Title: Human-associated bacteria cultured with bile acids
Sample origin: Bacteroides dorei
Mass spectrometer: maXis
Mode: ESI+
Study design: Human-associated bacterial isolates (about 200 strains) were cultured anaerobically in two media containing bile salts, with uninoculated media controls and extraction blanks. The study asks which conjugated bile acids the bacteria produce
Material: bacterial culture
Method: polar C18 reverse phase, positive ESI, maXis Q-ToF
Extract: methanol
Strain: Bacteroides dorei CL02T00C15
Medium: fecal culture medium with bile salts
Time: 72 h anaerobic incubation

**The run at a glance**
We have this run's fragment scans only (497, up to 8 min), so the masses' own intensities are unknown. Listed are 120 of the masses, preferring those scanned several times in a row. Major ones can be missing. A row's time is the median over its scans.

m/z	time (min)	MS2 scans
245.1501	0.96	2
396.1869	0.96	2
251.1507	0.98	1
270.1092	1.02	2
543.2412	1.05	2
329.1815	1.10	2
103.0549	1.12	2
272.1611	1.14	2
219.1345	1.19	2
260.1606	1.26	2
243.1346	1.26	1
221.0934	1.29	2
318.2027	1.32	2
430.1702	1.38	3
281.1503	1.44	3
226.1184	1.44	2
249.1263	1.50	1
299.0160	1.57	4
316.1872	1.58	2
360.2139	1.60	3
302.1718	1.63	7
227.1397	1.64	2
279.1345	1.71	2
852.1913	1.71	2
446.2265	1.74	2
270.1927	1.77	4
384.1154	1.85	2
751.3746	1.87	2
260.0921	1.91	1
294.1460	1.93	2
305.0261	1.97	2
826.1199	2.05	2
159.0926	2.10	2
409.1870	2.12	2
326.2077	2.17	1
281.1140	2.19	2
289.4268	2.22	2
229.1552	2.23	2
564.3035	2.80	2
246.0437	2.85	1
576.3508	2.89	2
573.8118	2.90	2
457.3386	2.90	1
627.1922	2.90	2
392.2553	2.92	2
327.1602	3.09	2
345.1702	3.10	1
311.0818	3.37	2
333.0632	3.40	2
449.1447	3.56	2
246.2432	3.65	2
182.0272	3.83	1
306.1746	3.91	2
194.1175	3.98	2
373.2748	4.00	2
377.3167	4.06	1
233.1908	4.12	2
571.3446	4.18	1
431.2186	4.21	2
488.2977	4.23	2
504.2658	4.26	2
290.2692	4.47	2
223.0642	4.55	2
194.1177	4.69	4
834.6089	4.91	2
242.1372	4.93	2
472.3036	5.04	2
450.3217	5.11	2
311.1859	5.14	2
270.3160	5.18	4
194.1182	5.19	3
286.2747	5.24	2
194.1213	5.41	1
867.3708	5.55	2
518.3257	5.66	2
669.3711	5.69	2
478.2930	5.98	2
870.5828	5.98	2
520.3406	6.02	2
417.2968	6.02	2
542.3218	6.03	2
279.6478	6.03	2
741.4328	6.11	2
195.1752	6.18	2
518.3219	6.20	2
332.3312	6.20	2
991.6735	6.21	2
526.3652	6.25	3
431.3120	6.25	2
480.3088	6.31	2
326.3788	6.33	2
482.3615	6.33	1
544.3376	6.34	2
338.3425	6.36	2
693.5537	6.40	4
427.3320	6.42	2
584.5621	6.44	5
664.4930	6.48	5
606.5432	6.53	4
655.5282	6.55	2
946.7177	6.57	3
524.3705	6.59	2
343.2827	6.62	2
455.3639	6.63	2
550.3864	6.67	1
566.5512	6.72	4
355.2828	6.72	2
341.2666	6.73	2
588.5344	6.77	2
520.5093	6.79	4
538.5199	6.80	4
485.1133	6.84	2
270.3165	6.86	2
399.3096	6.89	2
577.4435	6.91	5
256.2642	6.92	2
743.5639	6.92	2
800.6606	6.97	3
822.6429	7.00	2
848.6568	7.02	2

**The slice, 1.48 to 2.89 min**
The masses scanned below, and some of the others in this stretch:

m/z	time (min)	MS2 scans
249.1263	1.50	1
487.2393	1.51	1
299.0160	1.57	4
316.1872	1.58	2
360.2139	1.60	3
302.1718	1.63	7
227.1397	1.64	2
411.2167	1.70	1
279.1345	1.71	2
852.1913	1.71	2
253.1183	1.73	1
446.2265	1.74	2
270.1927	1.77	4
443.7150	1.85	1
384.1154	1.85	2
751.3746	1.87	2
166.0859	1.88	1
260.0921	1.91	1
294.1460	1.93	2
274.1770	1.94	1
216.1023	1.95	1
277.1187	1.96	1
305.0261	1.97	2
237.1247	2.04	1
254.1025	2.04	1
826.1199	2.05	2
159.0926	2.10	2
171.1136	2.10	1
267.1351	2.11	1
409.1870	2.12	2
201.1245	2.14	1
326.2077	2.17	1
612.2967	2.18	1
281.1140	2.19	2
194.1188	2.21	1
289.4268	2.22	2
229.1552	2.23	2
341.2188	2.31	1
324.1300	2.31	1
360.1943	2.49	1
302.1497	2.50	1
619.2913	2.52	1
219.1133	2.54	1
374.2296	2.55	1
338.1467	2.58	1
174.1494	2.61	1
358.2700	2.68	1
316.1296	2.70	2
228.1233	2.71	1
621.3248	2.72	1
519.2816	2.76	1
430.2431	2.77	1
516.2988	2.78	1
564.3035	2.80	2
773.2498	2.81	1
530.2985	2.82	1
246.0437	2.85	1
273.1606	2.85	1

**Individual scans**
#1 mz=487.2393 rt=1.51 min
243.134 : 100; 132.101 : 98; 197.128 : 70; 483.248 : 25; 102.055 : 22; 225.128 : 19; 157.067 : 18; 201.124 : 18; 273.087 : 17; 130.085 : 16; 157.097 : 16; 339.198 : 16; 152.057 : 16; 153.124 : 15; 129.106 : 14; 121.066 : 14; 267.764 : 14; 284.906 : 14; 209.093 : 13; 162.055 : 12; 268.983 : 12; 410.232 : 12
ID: Tentative composition C21H35N4O9+. This scan alone may not settle the call. Confidence 0.58.
Peak assignments:
  102.055 = C4H8NO2+
  121.066 = C8H9O+
  157.097 = C7H13N2O2+
  201.124 = C9H17N2O3+
  209.093 = C10H13N2O3+
  225.128 = C16H17O+
  243.134 = C11H19N2O4+
  410.232 = C20H32N3O6+ (loss of CH3NO3)

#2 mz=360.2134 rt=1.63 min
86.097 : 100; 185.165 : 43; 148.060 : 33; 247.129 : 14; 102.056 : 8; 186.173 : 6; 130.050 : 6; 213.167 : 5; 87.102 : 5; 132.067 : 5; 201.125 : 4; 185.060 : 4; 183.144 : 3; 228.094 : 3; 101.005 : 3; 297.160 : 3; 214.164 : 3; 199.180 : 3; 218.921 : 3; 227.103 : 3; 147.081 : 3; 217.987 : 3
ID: Ion C16H30N3O6+, likely [M+H]+ of C16H29N3O6; structure open. Confidence 0.95.
Peak assignments:
  86.097 = C5H12N+
  102.056 = C4H8NO2+
  130.050 = C5H8NO3+
  132.067 = C5H10NO3+
  148.060 = C5H10NO4+
  185.165 = C10H21N2O+
  247.129 = C10H19N2O5+

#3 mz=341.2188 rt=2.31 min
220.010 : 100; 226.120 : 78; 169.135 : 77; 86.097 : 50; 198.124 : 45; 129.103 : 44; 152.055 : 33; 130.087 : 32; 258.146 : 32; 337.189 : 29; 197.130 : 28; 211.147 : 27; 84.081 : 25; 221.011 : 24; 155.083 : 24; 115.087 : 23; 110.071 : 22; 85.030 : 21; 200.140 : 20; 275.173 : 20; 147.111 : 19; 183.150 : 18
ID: Ion C16H29N4O4+, likely [M+H]+ of C16H28N4O4; structure open. Confidence 0.83.
Peak assignments:
  84.081 = C5H10N+
  85.030 = C4H5O2+
  86.097 = C5H12N+
  110.071 = C5H8N3+
  115.087 = C5H11N2O+
  129.103 = C6H13N2O+
  130.087 = C6H12NO2+
  155.083 = C7H11N2O2+
  169.135 = C9H17N2O+
  183.150 = C10H19N2O+
  197.130 = C10H17N2O2+
  198.124 = C9H16N3O2+
  200.140 = C9H18N3O2+
  226.120 = C10H16N3O3+
  258.146 = C11H20N3O4+ (loss of C5H9N)
  275.173 = C11H23N4O4+ (loss of C5H6)

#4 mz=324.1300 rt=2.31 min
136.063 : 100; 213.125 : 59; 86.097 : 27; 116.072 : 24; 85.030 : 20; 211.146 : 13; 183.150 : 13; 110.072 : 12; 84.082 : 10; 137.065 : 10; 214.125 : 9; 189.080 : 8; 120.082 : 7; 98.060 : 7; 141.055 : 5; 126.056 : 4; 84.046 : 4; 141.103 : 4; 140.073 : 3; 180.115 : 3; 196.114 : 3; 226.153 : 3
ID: Tentative composition C13H18N5O5+. Confidence 0.58.
Peak assignments:
  84.082 = C5H10N+
  86.097 = C5H12N+
  98.060 = C5H8NO+
  110.072 = C5H8N3+
  116.072 = C5H10NO2+
  120.082 = C8H10N+
  126.056 = C6H8NO2+
  136.063 = C5H6N5+
  141.055 = C7H9O3+
  213.125 = C10H17N2O3+
Ranked candidates for C13H17N5O5 [M+H]+:
  CCOC1OC2C(CO)OC(n3cnc4c(N)ncnc43)C2O1 0.14
  CCC(=O)OC1C(CO)OC(n2cnc3c(N)ncnc32)C1O 0.11
  CCC(=O)OC1C(O)C(CO)OC1n1cnc2c(N)ncnc21 0.08
  propionyl adenylate, CCC(=O)OCC1OC(n2cnc3c(N)ncnc32)C(O)C1O 0.06
  something else 0.61

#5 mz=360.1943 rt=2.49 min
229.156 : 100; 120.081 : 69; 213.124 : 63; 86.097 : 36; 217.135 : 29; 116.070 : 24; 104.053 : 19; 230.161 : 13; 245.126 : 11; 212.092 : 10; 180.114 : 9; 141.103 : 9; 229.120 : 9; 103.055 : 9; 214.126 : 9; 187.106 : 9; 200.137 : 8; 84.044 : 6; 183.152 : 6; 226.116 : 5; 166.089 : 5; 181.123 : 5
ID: Ion C16H30N3O4S+, likely [M+H]+ of C16H29N3O4S; structure open. Confidence 0.71.
Peak assignments:
  84.044 = C4H6NO+
  86.097 = C5H12N+
  103.055 = C8H7+
  104.053 = C4H10NS+
  116.070 = C5H10NO2+
  120.081 = C8H10N+
  141.103 = C7H13N2O+
  180.114 = C9H14N3O+
  181.123 = C11H17O2+
  212.092 = C10H14NO4+
  213.124 = C10H17N2O3+
  217.135 = C13H17N2O+
  229.120 = C10H17N2O4+
  229.156 = C11H21N2O3+

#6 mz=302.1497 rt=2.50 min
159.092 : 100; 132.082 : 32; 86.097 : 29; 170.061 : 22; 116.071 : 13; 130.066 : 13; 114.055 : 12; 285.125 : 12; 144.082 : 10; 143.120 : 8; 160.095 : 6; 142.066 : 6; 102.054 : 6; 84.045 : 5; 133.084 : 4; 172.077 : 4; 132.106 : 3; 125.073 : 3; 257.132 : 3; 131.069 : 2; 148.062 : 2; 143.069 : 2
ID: Likely trp-pro, NC(Cc1c[nH]c2ccccc12)C(=O)N1CCCC1C(=O)O or a close isomer (C16H19N3O3, [M+H]+). Confidence 0.77. Class: Carboxylic acids and derivatives.
Peak assignments:
  84.045 = C4H6NO+
  86.097 = C5H12N+
  102.054 = C4H8NO2+
  114.055 = C5H8NO2+
  116.071 = C5H10NO2+
  130.066 = C9H8N+
  132.082 = C9H10N+
  142.066 = C10H8N+
  144.082 = C10H10N+
  159.092 = C10H11N2+
  170.061 = C11H8NO+
  172.077 = C11H10NO+
  285.125 = C16H17N2O3+ (loss of NH3)

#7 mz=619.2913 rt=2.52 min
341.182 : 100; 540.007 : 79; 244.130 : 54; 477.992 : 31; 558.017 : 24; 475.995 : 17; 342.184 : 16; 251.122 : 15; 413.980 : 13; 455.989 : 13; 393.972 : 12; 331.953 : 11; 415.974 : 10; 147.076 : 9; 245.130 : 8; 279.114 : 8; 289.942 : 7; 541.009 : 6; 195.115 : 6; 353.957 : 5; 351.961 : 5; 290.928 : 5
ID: Ion C29H43N6O7S+, likely [M+H]+ of C29H42N6O7S; structure open. Some main peaks are unassigned, so the spectrum may be mixed.

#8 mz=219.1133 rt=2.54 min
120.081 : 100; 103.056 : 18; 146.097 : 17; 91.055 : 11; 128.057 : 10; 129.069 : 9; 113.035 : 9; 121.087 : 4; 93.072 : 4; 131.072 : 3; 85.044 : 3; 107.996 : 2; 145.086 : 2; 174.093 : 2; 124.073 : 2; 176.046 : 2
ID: Ion C12H15N2O2+, likely [M+H]+ of C12H14N2O2; structure open. Confidence 0.92. Class: Carboxylic acids and derivatives. This scan alone may not settle the call.
Peak assignments:
  91.055 = C7H7+
  113.035 = C4H5N2O2+
  120.081 = C8H10N+ (loss of C4H5NO2)
  129.069 = C10H9+ (loss of C2H6N2O2)
  146.097 = C10H12N+ (loss of C2H3NO2)
Ranked candidates for C12H14N2O2 [M+H]+:
  Cyclo(L-Phe-Ala), CC1NC(=O)C(Cc2ccccc2)NC1=O 0.47
  something else 0.53

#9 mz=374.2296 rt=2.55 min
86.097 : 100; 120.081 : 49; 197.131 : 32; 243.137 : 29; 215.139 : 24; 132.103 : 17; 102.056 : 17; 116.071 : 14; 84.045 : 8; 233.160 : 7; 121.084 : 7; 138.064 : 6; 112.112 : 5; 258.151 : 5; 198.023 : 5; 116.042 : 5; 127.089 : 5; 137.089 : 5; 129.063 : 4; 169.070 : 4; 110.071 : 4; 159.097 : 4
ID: Tentative composition C17H32N3O6+. Confidence 0.54.
Peak assignments:
  84.045 = C4H6NO+
  86.097 = C5H12N+
  102.056 = C4H8NO2+
  110.071 = C5H8N3+
  112.112 = C7H14N+
  116.071 = C5H10NO2+
  120.081 = C8H10N+
  132.103 = C6H14NO2+
  215.139 = C10H19N2O3+
  243.137 = C14H17N3O+•
  258.151 = C16H20NO2+
Ranked candidates for C17H31N3O6 [M+H]+:
  Ile-Glu-Ile, CCC(C)C(N)C(=O)NC(CCC(=O)O)C(=O)NC(C(=O)O)C(C)CC 0.15
  Ile-Glu-Leu, CCC(C)C(N)C(=O)NC(CCC(=O)O)C(=O)NC(CC(C)C)C(=O)O 0.08
  Leu-Glu-Ile, CCC(C)C(NC(=O)C(CCC(=O)O)NC(=O)C(N)CC(C)C)C(=O)O 0.07
  Leu-Glu-Leu, CC(C)CC(N)C(=O)NC(CCC(=O)O)C(=O)NC(CC(C)C)C(=O)O 0.05
  something else 0.65

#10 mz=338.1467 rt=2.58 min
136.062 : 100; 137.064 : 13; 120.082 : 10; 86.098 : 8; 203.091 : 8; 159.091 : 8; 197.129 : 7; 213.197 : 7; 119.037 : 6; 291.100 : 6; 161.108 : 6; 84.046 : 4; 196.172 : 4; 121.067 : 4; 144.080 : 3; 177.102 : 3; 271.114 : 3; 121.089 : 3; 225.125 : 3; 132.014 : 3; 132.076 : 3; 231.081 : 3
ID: Ion C14H20N5O5+, likely [M+H]+ of C14H19N5O5; structure open. Confidence 0.92. Class: Purine nucleosides. This scan alone may not settle the call.
Peak assignments:
  86.098 = C5H12N+
  120.082 = C8H10N+
  161.108 = C10H13N2+
  197.129 = C10H17N2O2+

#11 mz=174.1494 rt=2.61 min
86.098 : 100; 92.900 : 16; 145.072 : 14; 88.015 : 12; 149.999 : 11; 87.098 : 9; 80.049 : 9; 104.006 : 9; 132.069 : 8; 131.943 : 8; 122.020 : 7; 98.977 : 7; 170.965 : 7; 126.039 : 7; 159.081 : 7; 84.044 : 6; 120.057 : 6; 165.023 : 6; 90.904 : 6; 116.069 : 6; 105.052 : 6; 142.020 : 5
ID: Ion formula C9H20NO2+; adduct and structure open. Some main peaks are unassigned, so the spectrum may be mixed.

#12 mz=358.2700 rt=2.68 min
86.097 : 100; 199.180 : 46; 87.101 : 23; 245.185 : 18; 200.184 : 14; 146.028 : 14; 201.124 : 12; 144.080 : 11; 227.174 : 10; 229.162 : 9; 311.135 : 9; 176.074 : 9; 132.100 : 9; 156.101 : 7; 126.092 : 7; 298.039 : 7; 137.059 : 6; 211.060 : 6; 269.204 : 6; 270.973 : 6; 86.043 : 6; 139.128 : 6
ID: Tentative composition C18H36N3O4+. Confidence 0.57.
Peak assignments:
  86.097 = C5H12N+
  126.092 = C7H12NO+
  144.080 = C10H10N+
  199.180 = C11H23N2O+
  201.124 = C9H17N2O3+
  269.204 = C18H25N2+
Ranked candidates for C18H35N3O4 [M+H]+:
  Leu-leu-leu, CC(C)CC(N)C(=O)NC(CC(C)C)C(=O)NC(CC(C)C)C(=O)O 0.22
  Ile-Ile-Ile, CCC(C)C(N)C(=O)NC(C(=O)NC(C(=O)O)C(C)CC)C(C)CC 0.08
  Ile-Leu-Leu, CCC(C)C(N)C(=O)NC(CC(C)C)C(=O)NC(CC(C)C)C(=O)O 0.04
  Leu-Ile-Ile, CCC(C)C(NC(=O)C(NC(=O)C(N)CC(C)C)C(C)CC)C(=O)O 0.04
  Leu-Ile-Leu, CCC(C)C(NC(=O)C(N)CC(C)C)C(=O)NC(CC(C)C)C(=O)O 0.03
  something else 0.59

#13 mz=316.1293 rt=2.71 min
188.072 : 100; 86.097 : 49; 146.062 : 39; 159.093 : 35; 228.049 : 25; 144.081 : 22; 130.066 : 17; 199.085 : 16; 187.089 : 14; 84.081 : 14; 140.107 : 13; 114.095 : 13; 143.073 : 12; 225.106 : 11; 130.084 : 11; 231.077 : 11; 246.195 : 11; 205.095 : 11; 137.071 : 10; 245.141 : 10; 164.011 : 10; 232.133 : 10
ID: Ion C16H18N3O4+, likely [M+H]+ of C16H17N3O4; structure open. Confidence 0.85. Class: Carboxylic acids and derivatives.
Peak assignments:
  84.081 = C5H10N+
  86.097 = C5H12N+
  130.066 = C9H8N+
  137.071 = C7H9N2O+
  143.073 = C10H9N+•
  144.081 = C10H10N+
  146.062 = C9H8NO+
  159.093 = C10H11N2+
  188.072 = C11H10NO2+
  199.085 = C9H13NO4+•
  231.077 = C12H11N2O3+ (loss of C4H7NO)
  232.133 = C14H18NO2+ (loss of C2N2O2)
Ranked candidates:
  PyroGlu-Trp, O=C1CCC(C(=O)NC(Cc2c[nH]c3ccccc23)C(=O)O)N1 as [M+H]+ 0.36
  Golotimod, NC(CCC(=O)NC(Cc1c[nH]c2ccccc12)C(=O)O)C(=O)O as [M+H-H2O]+ 0.06
  C=CC(=O)NCC(=O)NC(Cc1c[nH]c2ccccc12)C(=O)O as [M+H]+ (in silico) 0.04
  something else 0.54

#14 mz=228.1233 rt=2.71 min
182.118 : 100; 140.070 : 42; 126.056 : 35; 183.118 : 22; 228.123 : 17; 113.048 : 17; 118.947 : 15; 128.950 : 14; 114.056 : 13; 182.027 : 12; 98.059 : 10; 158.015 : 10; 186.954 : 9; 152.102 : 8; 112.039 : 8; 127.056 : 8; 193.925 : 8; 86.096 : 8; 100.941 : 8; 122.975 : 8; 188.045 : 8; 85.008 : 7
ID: Ion C11H18NO4+, likely [M+H]+ of C11H17NO4; structure open. Confidence 0.77. Class: Carboxylic acids and derivatives.
Peak assignments:
  86.096 = C5H12N+
  112.039 = C5H6NO2+
  114.056 = C5H8NO2+
  126.056 = C6H8NO2+
  182.118 = C10H16NO2+ (loss of CH2O2)
  228.123 = precursor

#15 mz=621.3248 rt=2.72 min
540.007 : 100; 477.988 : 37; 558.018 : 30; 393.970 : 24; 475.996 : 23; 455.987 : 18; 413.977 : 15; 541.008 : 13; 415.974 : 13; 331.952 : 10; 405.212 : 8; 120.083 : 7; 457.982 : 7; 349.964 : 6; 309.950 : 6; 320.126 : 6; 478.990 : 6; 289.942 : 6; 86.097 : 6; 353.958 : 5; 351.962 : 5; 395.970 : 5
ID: Ion C29H45N6O9+, likely [M+H]+ of C29H44N6O9; structure open. Some main peaks are unassigned, so the spectrum may be mixed.

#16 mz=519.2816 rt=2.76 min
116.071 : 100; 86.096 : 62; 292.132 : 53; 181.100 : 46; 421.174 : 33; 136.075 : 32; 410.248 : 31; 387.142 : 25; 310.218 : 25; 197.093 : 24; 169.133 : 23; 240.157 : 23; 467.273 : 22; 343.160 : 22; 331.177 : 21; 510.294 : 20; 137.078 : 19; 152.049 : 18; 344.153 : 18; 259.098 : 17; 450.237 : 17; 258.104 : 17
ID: Low-mass fragments fit 116.071 C5H10NO2+, 86.096 C5H12N+.

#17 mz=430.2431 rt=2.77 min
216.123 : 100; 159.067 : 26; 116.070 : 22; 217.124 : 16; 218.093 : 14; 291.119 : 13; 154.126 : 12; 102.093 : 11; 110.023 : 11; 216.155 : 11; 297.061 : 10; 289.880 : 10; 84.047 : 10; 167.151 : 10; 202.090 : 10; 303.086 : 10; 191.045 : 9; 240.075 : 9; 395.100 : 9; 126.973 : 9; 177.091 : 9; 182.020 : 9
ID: Tentative composition C21H36NO8+. This scan alone may not settle the call.

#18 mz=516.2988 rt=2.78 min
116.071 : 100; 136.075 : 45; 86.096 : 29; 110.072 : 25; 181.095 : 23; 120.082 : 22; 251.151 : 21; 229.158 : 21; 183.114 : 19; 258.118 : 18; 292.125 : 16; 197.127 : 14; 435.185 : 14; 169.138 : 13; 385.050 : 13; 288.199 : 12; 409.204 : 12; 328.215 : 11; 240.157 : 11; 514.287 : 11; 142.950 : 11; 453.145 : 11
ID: Low-mass fragments fit 120.082 C8H10N+, 116.071 C5H10NO2+, 86.096 C5H12N+.

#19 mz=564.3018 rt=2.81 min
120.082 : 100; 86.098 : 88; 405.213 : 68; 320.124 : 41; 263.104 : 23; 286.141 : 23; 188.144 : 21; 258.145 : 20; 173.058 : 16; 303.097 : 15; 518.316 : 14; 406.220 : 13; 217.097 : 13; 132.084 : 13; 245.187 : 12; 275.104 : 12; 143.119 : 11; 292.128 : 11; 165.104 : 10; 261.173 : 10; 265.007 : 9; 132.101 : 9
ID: Ion C27H42N5O8+, likely [M+H]+ of C27H41N5O8; structure open. Confidence 0.94. Class: Polypeptides.
Peak assignments:
  120.082 = C8H10N+
  143.119 = C7H15N2O+
  173.058 = C9H7N3O+•
  188.144 = C13H18N+
  245.187 = C12H25N2O3+
  258.145 = C11H20N3O4+
  261.173 = C14H21N4O+
  263.104 = C13H15N2O4+
  275.104 = C14H15N2O4+
  286.141 = C12H20N3O5+
  320.124 = C15H18N3O5+
  405.213 = C20H29N4O5+

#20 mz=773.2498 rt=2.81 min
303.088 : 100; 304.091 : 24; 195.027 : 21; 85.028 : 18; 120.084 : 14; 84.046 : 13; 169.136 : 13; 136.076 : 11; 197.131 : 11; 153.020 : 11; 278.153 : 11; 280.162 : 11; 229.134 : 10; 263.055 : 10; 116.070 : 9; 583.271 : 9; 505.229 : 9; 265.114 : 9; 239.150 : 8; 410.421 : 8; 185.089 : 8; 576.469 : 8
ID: Ion C34H45O20+, likely [M+H]+ of C34H44O20; structure open. This scan alone may not settle the call. Confidence 0.82.
Peak assignments:
  85.028 = C4H5O2+
  153.020 = C7H5O4+
  239.150 = C10H23O6+
  263.055 = C13H11O6+
  278.153 = C16H22O4+•
  303.088 = C16H15O6+
  505.229 = C23H37O12+
Ranked candidates for C34H44O20 [M+H]+:
  alpha-Glucosyl Hesperidin, COc1ccc(C2CC(=O)c3c(O)cc(OC4OC(COC5OC(C)C(O)C(O)C5O)C(OC5OC(CO)C(O)C(O)C5O)C(O)C4O)cc3O2)cc1O 0.20
  something else 0.80

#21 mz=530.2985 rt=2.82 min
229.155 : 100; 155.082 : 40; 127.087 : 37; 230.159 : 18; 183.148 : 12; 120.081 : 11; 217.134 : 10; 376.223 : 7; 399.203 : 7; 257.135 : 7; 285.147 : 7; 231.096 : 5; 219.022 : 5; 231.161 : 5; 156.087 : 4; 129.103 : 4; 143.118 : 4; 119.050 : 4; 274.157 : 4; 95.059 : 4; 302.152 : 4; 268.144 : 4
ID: Tentatively CCC(C)C(NC(=O)C1CCCN1C(=O)C(Cc1ccccc1)NC(=O)C1CCCN1C(=O)CN)C(=O)O or a related isomer (C27H39N5O6, [M+H]+). Confidence 0.52. Class: Polypeptides.
Peak assignments:
  119.050 = C8H7O+
  120.081 = C8H10N+
  127.087 = C6H11N2O+
  129.103 = C6H13N2O+
  143.118 = C7H15N2O+
  155.082 = C7H11N2O2+
  217.134 = C13H17N2O+
  229.155 = C11H21N2O3+
  274.157 = C15H20N3O2+
  285.147 = C13H21N2O5+
  399.203 = C21H27N4O4+
Ranked candidates for C27H39N5O6 [M+H]+:
  CCC(C)C(NC(=O)C1CCCN1C(=O)C(Cc1ccccc1)NC(=O)C1CCCN1C(=O)CN)C(=O)O 0.20
  CC(C)CC(NC(=O)C1CCCN1C(=O)C(Cc1ccccc1)NC(=O)C1CCCN1C(=O)CN)C(=O)O 0.13
  something else 0.67

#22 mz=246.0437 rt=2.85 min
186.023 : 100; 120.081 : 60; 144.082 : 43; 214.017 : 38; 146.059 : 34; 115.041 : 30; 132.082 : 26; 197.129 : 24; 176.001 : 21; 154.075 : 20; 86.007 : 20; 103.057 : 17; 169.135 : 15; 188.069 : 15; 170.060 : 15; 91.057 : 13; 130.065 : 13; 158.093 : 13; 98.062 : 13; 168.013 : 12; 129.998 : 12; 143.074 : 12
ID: Ion C9H12NO5S+, likely [M+H]+ of C9H11NO5S; structure open. This scan alone may not settle the call. Confidence 0.72.
Peak assignments:
  86.007 = C3H4NS+
  115.041 = C8H5N+•
  120.081 = C8H10N+
  130.065 = C9H8N+
  132.082 = C9H10N+
  168.013 = C7H6NO2S+ (loss of C2H6O3)
  176.001 = C5H6NO4S+ (loss of C4H6O)
  186.023 = C7H8NO3S+ (loss of C2H4O2)
  214.017 = C8H8NO4S+ (loss of CH4O)

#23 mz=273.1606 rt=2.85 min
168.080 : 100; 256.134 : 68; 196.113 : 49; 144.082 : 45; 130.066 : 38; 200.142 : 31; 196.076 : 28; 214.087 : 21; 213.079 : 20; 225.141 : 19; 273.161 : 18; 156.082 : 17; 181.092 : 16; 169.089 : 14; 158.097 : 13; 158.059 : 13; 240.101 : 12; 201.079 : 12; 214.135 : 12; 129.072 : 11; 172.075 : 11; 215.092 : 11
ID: Ion C16H21N2O2+, likely [M+H]+ of C16H20N2O2; structure open. Confidence 0.93.
Peak assignments:
  130.066 = C9H8N+
  144.082 = C10H10N+
  156.082 = C11H10N+
  158.097 = C11H12N+
  168.080 = C12H10N+
  169.089 = C12H11N+•
  172.075 = C11H10NO+
  196.076 = C13H10NO+
  196.113 = C14H14N+ (loss of C2H7NO2)
  201.079 = C12H11NO2+•
  213.079 = C13H11NO2+•
  214.087 = C13H12NO2+ (loss of C3H9N)
  214.135 = C15H18O+•
  256.134 = C16H18NO2+ (loss of NH3)
  273.161 = precursor
Ranked candidates for C16H20N2O2 [M+H]+:
  CC(C)CC1NC(C(=O)O)Cc2c1[nH]c1ccccc21 0.24
  CCCCC1NC(C(=O)O)Cc2c1[nH]c1ccccc21 0.06
  CC(C)=CCc1[nH]c2ccccc2c1CC(N)C(=O)O 0.04
  something else 0.66

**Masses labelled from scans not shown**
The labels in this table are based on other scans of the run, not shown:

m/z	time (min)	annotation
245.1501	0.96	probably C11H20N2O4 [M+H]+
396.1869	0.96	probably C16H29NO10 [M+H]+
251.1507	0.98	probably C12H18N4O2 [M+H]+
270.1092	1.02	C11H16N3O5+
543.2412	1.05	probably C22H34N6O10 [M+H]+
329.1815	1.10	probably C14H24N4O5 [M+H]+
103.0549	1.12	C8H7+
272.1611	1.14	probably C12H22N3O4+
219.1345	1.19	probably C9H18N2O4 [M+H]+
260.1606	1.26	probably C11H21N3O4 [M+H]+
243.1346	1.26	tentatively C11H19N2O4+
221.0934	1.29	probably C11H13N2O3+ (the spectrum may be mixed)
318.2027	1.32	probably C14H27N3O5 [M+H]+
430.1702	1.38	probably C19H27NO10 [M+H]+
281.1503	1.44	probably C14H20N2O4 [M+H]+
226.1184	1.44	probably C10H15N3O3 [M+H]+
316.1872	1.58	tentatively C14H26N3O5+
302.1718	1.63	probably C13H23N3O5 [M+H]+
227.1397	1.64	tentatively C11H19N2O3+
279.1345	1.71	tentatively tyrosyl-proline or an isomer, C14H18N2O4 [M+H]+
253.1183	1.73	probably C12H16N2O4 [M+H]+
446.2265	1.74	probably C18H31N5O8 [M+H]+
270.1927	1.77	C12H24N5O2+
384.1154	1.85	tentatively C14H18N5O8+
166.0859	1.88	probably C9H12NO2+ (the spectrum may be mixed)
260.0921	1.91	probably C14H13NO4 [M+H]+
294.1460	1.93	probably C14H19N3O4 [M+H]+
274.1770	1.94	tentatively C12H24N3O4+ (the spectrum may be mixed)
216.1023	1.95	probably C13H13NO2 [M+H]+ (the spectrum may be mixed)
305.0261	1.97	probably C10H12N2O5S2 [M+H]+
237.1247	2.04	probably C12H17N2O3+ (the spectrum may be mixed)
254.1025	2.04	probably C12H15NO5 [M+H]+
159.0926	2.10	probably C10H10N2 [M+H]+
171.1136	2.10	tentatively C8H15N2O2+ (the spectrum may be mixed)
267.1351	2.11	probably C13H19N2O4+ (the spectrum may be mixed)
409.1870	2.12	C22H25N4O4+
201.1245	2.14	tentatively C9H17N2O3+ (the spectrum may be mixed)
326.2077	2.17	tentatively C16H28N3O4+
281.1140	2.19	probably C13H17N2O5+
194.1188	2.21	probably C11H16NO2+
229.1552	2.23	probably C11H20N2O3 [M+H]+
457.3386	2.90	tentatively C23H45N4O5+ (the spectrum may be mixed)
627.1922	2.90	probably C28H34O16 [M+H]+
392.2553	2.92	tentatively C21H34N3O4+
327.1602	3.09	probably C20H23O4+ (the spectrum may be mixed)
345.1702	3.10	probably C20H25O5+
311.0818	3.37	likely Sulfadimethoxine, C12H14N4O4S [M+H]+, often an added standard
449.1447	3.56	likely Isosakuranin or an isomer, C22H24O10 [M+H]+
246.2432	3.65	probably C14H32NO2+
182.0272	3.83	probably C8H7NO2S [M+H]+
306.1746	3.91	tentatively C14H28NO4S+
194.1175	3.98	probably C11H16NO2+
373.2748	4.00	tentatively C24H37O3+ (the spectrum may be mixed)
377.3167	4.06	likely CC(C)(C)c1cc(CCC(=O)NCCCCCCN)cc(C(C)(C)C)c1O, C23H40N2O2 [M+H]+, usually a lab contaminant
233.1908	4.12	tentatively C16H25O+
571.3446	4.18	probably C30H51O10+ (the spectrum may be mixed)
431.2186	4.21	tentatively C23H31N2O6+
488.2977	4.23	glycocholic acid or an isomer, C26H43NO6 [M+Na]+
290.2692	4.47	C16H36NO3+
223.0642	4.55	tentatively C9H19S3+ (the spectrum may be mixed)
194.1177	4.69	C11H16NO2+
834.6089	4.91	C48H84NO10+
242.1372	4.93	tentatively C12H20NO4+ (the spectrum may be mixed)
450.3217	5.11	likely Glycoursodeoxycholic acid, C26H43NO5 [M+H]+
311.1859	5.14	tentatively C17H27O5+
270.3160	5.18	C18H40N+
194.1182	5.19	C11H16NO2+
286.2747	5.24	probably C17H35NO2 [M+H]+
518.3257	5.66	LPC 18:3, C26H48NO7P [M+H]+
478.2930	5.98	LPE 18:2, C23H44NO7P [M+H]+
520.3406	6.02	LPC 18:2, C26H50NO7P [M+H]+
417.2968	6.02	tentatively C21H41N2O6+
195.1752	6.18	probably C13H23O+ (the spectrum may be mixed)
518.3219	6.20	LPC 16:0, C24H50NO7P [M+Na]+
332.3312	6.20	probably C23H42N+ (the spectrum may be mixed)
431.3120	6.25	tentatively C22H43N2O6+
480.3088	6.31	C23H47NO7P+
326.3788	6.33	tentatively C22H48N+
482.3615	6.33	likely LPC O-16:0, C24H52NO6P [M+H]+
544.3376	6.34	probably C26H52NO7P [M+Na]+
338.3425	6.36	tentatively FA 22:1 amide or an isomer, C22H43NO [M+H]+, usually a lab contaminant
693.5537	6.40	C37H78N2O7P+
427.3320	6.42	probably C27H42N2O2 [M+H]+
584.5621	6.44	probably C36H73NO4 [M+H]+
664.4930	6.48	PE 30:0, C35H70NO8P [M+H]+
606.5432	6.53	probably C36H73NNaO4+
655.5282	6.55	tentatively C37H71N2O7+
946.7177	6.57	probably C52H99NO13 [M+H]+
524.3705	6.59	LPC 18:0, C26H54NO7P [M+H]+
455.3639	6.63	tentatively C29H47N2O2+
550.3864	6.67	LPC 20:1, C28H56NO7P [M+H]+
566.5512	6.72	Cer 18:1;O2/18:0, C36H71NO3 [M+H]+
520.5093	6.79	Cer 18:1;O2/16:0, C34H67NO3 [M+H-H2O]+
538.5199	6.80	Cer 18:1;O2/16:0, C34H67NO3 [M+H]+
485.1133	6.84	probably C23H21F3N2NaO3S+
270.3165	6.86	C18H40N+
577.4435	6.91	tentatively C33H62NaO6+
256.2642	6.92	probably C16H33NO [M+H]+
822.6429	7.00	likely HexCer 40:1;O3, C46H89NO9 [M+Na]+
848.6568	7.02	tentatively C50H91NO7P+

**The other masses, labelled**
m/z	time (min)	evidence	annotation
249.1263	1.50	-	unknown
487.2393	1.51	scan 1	tentatively C21H35N4O9+
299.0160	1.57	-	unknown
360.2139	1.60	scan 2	probably C16H29N3O6 [M+H]+
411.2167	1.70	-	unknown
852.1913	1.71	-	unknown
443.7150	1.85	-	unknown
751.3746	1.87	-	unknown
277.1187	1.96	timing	probably [M+NH4]+ of the molecule that gives 260.0921 (C14H13NO4)
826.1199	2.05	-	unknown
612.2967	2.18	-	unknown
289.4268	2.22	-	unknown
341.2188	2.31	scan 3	probably C16H28N4O4 [M+H]+
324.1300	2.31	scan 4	tentatively C13H18N5O5+
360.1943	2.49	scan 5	probably C16H29N3O4S [M+H]+
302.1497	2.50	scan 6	likely trp-pro or an isomer, C16H19N3O3 [M+H]+
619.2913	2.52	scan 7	probably C29H42N6O7S [M+H]+ (the spectrum may be mixed)
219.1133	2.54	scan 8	probably C12H14N2O2 [M+H]+
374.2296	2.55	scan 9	tentatively C17H32N3O6+
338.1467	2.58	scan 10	probably C14H19N5O5 [M+H]+
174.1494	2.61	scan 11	probably C9H20NO2+ (the spectrum may be mixed)
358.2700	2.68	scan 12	tentatively C18H36N3O4+
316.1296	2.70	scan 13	probably C16H17N3O4 [M+H]+
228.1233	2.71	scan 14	probably C11H17NO4 [M+H]+
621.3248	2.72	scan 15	probably C29H44N6O9 [M+H]+ (the spectrum may be mixed)
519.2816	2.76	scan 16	unknown
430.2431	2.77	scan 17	tentatively C21H36NO8+
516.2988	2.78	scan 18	unknown
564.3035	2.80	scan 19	probably C27H41N5O8 [M+H]+
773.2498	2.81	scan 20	probably C34H44O20 [M+H]+
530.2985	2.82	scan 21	tentatively CCC(C)C(NC(=O)C1CCCN1C(=O)C(Cc1ccccc1)NC(=O)C1CCCN1C(=O)CN)C(=O)O or an isomer, C27H39N5O6 [M+H]+
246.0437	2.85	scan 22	probably C9H11NO5S [M+H]+
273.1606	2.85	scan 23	probably C16H20N2O2 [M+H]+
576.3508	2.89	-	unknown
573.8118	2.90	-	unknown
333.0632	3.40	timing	probably [M+Na]+ of the molecule that gives 311.0818 (likely Sulfadimethoxine), often an added standard
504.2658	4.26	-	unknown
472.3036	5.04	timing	probably [M+Na]+ of the molecule that gives 450.3217 (likely Glycoursodeoxycholic acid)
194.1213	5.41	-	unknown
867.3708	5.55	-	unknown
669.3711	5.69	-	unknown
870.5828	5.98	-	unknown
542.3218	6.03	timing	probably [M+Na]+ of the molecule that gives 520.3406 (LPC 18:2)
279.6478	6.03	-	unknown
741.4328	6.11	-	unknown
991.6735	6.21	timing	probably [2M+H]+ of the molecule that gives 518.3219 (LPC 16:0)
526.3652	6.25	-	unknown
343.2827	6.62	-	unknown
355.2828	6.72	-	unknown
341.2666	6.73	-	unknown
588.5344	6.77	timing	probably [M+Na]+ of the molecule that gives 566.5512 (Cer 18:1;O2/18:0)
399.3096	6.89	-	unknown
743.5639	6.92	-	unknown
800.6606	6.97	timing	probably [M+H]+ of the molecule that gives 822.6429 (likely HexCer 40:1;O3)

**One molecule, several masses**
- At 1.91 min, 2 masses probably come from one molecule, C14H13NO4: 260.0921 [M+H]+ and 277.1187 [M+NH4]+.
- At 3.37 min, 2 masses probably come from one molecule, likely Sulfadimethoxine (C12H14N4O4S), often an added standard: 311.0818 [M+H]+ and 333.0632 [M+Na]+.
- At 5.11 min, 2 masses probably come from one molecule, likely Glycoursodeoxycholic acid (C26H43NO5): 450.3217 [M+H]+ and 472.3036 [M+Na]+.
- At 6.02 min, 2 masses probably come from one molecule, LPC 18:2 (C26H50NO7P): 520.3406 [M+H]+ and 542.3218 [M+Na]+.
- At 6.20 min, 2 masses probably come from one molecule, LPC 16:0 (C24H50NO7P): 518.3219 [M+Na]+ and 991.6735 [2M+H]+.
- At 6.72 min, 2 masses probably come from one molecule, Cer 18:1;O2/18:0 (C36H71NO3): 566.5512 [M+H]+ and 588.5344 [M+Na]+.
- At 7.00 min, 2 masses probably come from one molecule, likely HexCer 40:1;O3 (C46H89NO9): 822.6429 [M+Na]+ and 800.6606 [M+H]+.